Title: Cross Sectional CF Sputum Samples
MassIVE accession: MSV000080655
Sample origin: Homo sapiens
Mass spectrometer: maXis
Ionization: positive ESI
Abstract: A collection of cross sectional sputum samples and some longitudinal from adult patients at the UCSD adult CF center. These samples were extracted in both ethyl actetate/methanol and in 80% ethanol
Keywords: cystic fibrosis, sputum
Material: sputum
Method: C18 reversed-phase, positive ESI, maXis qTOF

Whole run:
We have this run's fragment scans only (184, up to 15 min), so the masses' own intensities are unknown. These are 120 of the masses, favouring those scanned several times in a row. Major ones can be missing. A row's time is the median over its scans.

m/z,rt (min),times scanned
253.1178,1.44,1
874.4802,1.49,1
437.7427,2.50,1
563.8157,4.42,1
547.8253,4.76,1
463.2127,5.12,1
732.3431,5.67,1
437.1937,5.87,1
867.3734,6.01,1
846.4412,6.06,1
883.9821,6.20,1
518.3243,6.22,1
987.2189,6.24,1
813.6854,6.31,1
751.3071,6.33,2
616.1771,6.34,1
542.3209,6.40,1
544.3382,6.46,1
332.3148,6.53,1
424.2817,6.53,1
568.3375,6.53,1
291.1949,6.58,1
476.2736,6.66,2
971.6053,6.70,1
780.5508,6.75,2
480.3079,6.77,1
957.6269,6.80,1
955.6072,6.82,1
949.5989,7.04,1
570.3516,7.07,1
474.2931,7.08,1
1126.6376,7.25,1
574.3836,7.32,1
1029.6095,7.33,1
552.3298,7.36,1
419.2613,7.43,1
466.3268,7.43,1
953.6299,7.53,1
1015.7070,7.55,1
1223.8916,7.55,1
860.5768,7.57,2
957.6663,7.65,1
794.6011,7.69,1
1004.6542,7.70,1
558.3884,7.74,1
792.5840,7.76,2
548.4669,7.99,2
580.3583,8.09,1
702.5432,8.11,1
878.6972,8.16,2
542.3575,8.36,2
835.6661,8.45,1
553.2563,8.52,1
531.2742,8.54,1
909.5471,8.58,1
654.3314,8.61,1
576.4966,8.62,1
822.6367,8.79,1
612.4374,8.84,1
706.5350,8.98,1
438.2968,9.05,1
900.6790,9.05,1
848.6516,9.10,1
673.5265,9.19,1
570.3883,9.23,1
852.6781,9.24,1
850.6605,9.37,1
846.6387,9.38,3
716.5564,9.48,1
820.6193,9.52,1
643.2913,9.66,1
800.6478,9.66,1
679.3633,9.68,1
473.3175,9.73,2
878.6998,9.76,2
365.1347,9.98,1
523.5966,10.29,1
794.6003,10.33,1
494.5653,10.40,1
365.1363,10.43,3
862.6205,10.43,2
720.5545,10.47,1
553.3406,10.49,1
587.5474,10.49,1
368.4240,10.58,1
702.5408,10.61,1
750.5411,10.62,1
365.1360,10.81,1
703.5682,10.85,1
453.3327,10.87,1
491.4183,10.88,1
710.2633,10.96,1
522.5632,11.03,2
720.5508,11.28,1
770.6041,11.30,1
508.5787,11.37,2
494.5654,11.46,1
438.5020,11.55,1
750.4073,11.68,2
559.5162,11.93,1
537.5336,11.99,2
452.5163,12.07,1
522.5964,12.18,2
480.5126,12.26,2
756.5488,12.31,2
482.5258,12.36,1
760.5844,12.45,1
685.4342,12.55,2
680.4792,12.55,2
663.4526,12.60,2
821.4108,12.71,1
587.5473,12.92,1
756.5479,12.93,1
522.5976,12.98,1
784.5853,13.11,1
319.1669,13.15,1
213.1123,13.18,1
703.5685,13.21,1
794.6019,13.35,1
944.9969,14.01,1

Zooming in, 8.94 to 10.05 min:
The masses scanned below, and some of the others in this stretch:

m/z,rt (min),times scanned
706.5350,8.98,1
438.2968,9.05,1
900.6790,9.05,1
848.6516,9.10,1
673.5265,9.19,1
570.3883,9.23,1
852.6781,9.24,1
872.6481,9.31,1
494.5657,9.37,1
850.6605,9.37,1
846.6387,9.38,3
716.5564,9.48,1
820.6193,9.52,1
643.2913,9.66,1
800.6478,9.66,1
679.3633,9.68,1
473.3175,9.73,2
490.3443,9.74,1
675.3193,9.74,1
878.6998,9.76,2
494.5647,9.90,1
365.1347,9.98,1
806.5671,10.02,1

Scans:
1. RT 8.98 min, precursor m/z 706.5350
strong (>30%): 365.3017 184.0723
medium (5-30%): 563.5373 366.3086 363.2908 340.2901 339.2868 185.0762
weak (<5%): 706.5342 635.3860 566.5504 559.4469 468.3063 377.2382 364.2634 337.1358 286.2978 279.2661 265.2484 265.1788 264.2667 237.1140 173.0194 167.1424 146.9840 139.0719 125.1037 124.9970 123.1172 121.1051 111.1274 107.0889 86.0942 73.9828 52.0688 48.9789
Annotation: Probably PC 30:0, C38H76NO8P, as [M+H]+.
Peak formulas, by exact mass: 363.2908 C23H39O3+ | 563.5373 C37H71O3+ | 566.5504 C36H72NO3+ | 706.5342 C38H77NO8P+ precursor

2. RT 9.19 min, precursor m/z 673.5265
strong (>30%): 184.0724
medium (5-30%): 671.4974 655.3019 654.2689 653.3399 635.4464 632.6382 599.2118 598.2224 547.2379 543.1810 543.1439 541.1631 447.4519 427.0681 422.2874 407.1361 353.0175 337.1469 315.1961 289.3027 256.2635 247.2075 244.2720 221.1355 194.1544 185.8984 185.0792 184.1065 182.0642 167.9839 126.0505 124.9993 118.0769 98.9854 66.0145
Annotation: Fragments are those of a sphingomyelin. Mass fits SM 32:2;O2, C37H73N2O6P, as [M+H]+.
Peak formulas, by exact mass: 124.9993 C2H6O4P+ | 194.1544 C12H20NO+ | 256.2635 C16H34NO+

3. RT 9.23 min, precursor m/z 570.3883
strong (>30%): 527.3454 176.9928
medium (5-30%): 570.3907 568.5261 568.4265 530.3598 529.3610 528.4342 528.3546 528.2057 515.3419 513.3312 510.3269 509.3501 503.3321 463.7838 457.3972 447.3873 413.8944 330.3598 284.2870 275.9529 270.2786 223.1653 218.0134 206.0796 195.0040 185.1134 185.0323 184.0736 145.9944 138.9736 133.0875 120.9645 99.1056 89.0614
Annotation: Probably LPE O-24:2, C29H58NO6P, as [M+Na]+. Another ion of the same compound would help confirm this.
Peak formulas, by exact mass: 176.9928 C3H7NaO5P+ | 185.1134 C8H18NaO3+ | 223.1653 C12H24NaO2+ | 270.2786 C17H36NO+ | 513.3312 C26H51NaO6P+ loss of C3H7N | 527.3454 C27H53NaO6P+ loss of C2H5N | 529.3610 C27H55NaO6P+ loss of C2H3N | 570.3907 C29H58NNaO6P+ precursor

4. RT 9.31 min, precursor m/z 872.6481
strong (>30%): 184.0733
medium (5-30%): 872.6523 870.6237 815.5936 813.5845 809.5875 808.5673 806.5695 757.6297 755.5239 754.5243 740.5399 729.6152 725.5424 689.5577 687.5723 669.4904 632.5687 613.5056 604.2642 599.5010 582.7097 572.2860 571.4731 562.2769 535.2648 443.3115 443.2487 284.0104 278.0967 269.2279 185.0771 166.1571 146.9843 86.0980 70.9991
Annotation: Ion formula probably C50H92NNaO7P+. Likely class: Glycerophospholipids. Another ion of the same compound would help confirm this.
Peak formulas, by exact mass: 146.9843 C4H4O4P+ | 166.1571 C9H21NNa+ | 269.2279 C20H29+ | 535.2648 C26H43NNaO7P+• | 689.5577 C41H79NaO4P+ | 815.5936 C47H85NaO7P+ loss of C3H7N | 872.6523 C50H92NNaO7P+ precursor

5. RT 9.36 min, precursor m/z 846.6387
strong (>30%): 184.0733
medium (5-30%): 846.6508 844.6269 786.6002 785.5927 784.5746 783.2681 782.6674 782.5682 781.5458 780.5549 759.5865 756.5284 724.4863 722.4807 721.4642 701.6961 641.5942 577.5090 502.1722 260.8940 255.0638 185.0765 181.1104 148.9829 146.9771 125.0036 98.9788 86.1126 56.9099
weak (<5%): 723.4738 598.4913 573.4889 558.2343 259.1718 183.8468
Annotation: C50H89NO7P+; most likely C50H88NO7P as [M+H]+. No structure assigned. Likely class: Glycerophospholipids.
Peak formulas, by exact mass: 573.4889 C37H65O4+

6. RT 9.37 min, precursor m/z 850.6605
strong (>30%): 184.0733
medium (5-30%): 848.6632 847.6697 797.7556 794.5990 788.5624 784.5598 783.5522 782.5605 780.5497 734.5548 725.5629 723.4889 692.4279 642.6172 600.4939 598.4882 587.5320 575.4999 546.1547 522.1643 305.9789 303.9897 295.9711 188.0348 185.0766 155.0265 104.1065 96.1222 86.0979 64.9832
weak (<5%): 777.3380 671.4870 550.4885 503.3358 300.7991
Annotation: Tentatively the lipid PC O-42:5 (C50H92NO7P, [M+H]+). This scan alone may not settle the call.
Peak formulas, by exact mass: 104.1065 C5H14NO+ | 188.0348 C10H6NO3+ | 575.4999 C37H67O4+ | 642.6172 C43H80NO2+

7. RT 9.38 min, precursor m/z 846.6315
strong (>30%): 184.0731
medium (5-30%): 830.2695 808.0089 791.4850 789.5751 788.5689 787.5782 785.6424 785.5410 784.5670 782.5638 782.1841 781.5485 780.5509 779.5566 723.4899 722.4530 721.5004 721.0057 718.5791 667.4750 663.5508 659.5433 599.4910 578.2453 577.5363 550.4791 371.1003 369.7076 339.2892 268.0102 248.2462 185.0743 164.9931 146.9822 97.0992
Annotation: Ion formula probably C50H89NO7P+. This scan alone may not settle the call.
Peak formulas, by exact mass: 339.2892 C21H39O3+ | 550.4791 C34H64NO4+ | 577.5363 C41H69O+ | 721.5004 C41H72NO7P+• | 782.5638 C48H79O6P+• | 784.5670 C47H79NO6P+ | 789.5751 C47H82O7P+ loss of C3H7N

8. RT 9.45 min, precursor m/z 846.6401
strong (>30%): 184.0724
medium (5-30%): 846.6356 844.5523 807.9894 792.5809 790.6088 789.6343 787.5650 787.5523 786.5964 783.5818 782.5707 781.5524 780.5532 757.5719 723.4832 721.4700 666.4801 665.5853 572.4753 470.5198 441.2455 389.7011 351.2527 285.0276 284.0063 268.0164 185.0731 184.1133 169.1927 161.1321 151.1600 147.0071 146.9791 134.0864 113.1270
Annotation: Ion formula probably C50H89NO7P+. This scan alone may not settle the call.
Peak formulas, by exact mass: 161.1321 C12H17+ | 184.1133 C13H14N+ | 351.2527 C21H35O4+ | 757.5719 C50H78O3P+ | 787.5650 C47H80O7P+ loss of C3H9N | 790.6088 C47H85NO6P+ loss of C3H4O | 846.6356 C50H89NO7P+ precursor

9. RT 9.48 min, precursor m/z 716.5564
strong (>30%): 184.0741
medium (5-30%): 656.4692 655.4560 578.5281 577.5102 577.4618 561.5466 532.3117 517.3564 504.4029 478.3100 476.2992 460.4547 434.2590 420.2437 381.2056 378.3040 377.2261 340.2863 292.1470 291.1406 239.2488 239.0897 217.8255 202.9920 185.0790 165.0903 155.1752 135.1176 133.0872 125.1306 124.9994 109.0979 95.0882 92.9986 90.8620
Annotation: [M+H]+ of PC O-32:2, C40H78NO7P (rule-based lipid annotation). Only the total of carbons and double bonds is known.
Peak formulas, by exact mass: 124.9994 C2H6O4P+ | 135.1176 C10H15+ | 165.0903 C10H13O2+ | 340.2863 C20H38NO3+ | 577.4618 C32H66O6P+ | 578.5281 C33H73NO4P+

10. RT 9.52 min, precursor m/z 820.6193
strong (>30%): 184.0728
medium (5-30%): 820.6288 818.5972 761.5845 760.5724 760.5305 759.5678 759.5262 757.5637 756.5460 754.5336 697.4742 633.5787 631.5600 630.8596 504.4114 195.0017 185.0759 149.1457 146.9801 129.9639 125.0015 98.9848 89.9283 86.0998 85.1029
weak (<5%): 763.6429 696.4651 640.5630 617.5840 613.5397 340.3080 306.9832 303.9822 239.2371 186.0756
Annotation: Lipid PC O-40:6 (C48H86NO7P, [M+H]+); chains and positions are not fixed.
Peak formulas, by exact mass: 98.9848 H4O4P+ | 239.2371 C16H31O+ | 617.5840 C41H77O3+ | 633.5787 C41H77O4+ | 756.5460 C46H77O6P+• | 759.5678 C46H80O6P+ loss of C2H7NO | 760.5724 C46H81O6P+• | 761.5845 C46H82O6P+ loss of C2H5NO | 820.6288 C48H87NO7P+ precursor

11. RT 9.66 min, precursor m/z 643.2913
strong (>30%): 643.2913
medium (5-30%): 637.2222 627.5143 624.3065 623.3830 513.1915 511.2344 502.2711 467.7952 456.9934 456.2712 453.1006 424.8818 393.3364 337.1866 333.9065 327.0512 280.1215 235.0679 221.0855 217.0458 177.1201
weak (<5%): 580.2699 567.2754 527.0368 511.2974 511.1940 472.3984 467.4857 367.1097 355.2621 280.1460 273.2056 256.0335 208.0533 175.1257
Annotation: C33H50NaO7P2+; most likely C33H50O7P2 as [M+Na]+. No structure assigned. Likely class: Benzene and substituted derivatives. Another ion of the same compound would help confirm this.
Peak formulas, by exact mass: 273.2056 C15H29O4+ | 367.1097 C21H20O4P+ | 513.1915 C26H36NaO5P2+ | 643.2913 C33H50NaO7P2+ precursor

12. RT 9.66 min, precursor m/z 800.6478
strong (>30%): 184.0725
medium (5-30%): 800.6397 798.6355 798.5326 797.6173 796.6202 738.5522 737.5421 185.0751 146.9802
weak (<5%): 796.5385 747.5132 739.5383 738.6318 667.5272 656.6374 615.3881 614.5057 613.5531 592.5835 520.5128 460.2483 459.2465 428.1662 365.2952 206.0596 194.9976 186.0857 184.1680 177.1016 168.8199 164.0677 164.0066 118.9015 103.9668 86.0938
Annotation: Probably PC O-38:2, C46H90NO7P, as [M+H]+.

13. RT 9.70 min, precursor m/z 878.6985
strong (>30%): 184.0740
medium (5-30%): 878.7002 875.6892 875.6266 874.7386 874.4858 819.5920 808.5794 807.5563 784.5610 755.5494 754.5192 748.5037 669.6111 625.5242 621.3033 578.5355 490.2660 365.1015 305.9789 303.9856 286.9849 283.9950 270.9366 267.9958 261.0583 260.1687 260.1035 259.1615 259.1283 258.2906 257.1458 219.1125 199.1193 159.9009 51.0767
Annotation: ether phosphatidylcholine; PC O-44:5; C52H96NO7P; [M+H]+.
Peak formulas, by exact mass: 260.1035 C11H19NO4P+ | 878.7002 C52H97NO7P+ precursor

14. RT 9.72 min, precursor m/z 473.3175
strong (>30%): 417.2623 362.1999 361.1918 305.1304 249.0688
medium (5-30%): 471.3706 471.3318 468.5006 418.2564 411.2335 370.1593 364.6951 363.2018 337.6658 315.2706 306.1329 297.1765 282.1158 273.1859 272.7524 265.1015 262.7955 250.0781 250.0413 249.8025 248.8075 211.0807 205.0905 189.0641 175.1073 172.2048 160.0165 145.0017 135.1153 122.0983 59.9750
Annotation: C29H46O3P+; most likely C29H45O3P as [M+H]+. No structure assigned.

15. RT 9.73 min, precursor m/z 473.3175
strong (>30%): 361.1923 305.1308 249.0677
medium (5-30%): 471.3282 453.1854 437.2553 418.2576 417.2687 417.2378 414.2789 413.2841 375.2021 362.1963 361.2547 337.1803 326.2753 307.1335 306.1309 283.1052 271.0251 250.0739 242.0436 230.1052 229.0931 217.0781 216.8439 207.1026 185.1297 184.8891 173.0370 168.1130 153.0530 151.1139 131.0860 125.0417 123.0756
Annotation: C29H46O3P+; most likely C29H45O3P as [M+H]+. No structure assigned. Likely class: Benzene and substituted derivatives. This scan alone may not settle the call.
Peak formulas, by exact mass: 131.0860 C10H11+ | 173.0370 C7H10O3P+ | 249.0677 C13H14O3P+ | 305.1308 C17H22O3P+ | 361.1923 C21H30O3P+
Candidates for C29H45O3P [M+H]+, with the chance of each: CC(C)(C)c1ccc(OP(C)(=O)Oc2ccc(C(C)(C)C)cc2C(C)(C)C)c(C(C)(C)C)c1: 0.22 | bis(2,4-ditert-butylphenyl) methyl phosphite, COP(Oc1ccc(C(C)(C)C)cc1C(C)(C)C)Oc1ccc(C(C)(C)C)cc1C(C)(C)C: 0.12 | Cc1cc(C(C)(C)C)c(OP(O)Oc2ccc(C(C)(C)C)cc2C(C)(C)C)c(C(C)(C)C)c1: 0.10 | not listed: 0.56

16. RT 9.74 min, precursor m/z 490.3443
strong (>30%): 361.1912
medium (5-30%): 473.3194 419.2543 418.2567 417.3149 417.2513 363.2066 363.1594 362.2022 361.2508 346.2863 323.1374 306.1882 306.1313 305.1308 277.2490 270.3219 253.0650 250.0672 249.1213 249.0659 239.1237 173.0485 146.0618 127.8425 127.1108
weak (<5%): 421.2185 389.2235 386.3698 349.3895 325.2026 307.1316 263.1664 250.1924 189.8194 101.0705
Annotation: Appears at about the same time as scan 14, and the two masses fit one molecule, C29H45O3P, as [M+H]+ there and [M+NH4]+ here. The ion is then C29H49NO3P+.
Peak formulas, by exact mass: 249.0659 C13H14O3P+ | 305.1308 C17H22O3P+ | 361.1912 C21H30O3P+ | 362.2022 C21H31O3P+• | 389.2235 C23H34O3P+ | 473.3194 C29H46O3P+ loss of NH3
Candidates for C29H45O3P [M+NH4]+, with the chance of each: bis(2,4-ditert-butylphenyl) methyl phosphite, COP(Oc1ccc(C(C)(C)C)cc1C(C)(C)C)Oc1ccc(C(C)(C)C)cc1C(C)(C)C: 0.29 | CC(C)(C)c1ccc(OP(C)(=O)Oc2ccc(C(C)(C)C)cc2C(C)(C)C)c(C(C)(C)C)c1: 0.08 | not listed: 0.63

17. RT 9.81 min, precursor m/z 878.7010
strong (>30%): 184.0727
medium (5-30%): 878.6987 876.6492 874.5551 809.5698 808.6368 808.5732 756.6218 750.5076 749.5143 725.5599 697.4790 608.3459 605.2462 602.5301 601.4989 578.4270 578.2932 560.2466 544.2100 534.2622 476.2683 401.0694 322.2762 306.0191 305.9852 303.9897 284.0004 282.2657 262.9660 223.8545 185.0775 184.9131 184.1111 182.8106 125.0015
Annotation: ether phosphatidylcholine; PC O-44:5; C52H96NO7P; [M+H]+. Only the total of carbons and double bonds is known.
Peak formulas, by exact mass: 184.1111 C13H14N+ | 322.2762 C20H36NO2+ | 602.5301 C35H73NO4P+ | 756.6218 C44H87NO6P+ | 808.6368 C51H87NO4P+ | 878.6987 C52H97NO7P+ precursor

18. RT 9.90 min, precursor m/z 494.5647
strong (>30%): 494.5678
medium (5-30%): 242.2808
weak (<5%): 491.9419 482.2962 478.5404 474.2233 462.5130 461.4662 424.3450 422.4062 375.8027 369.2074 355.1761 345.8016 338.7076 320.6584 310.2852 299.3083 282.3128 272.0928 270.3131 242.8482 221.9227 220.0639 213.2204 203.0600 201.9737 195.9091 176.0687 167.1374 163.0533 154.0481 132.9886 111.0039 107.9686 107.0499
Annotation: Ion formula probably C34H72N+.

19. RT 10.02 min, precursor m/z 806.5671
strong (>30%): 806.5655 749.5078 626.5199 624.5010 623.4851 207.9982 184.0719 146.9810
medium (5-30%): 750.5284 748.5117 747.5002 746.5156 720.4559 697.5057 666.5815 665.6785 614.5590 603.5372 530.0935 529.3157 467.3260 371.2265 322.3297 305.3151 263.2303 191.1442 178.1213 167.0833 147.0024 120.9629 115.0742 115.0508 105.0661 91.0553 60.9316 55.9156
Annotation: Ion formula probably C46H81NO8P+.

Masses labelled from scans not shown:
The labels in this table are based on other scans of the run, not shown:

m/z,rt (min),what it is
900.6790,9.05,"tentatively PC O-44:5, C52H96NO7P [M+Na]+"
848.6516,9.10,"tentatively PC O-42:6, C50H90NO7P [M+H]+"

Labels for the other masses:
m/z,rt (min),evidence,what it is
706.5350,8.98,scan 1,"likely PC 30:0, C38H76NO8P [M+H]+"
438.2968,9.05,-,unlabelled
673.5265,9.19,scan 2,"SM 32:2;O2, C37H73N2O6P [M+H]+"
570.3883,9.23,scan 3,"likely LPE O-24:2, C29H58NO6P [M+Na]+"
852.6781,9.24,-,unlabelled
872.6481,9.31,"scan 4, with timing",probably [M+Na]+ of the molecule that gives 850.6605 (tentatively PC O-42:5)
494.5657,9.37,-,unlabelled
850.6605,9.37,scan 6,"tentatively PC O-42:5, C50H92NO7P [M+H]+"
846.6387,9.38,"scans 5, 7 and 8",probably C50H88NO7P [M+H]+
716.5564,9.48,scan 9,"PC O-32:2, C40H78NO7P [M+H]+"
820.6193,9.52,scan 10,"PC O-40:6, C48H86NO7P [M+H]+"
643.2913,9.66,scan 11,probably C33H50O7P2 [M+Na]+
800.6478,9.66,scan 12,"likely PC O-38:2, C46H90NO7P [M+H]+"
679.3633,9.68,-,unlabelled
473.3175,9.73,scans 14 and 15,probably C29H45O3P [M+H]+
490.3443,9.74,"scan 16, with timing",probably [M+NH4]+ of the molecule that gives 473.3175 (C29H45O3P)
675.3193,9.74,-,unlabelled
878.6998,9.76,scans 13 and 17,"PC O-44:5, C52H96NO7P [M+H]+"
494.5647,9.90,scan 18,tentatively C34H72N+
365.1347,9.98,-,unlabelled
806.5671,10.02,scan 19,tentatively C46H81NO8P+

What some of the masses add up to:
- At 9.37 min, 2 masses probably come from one molecule, tentatively PC O-42:5 (C50H92NO7P): 850.6605 [M+H]+ and 872.6481 [M+Na]+.
- At 9.73 min, 2 masses probably come from one molecule, C29H45O3P: 473.3175 [M+H]+ and 490.3443 [M+NH4]+.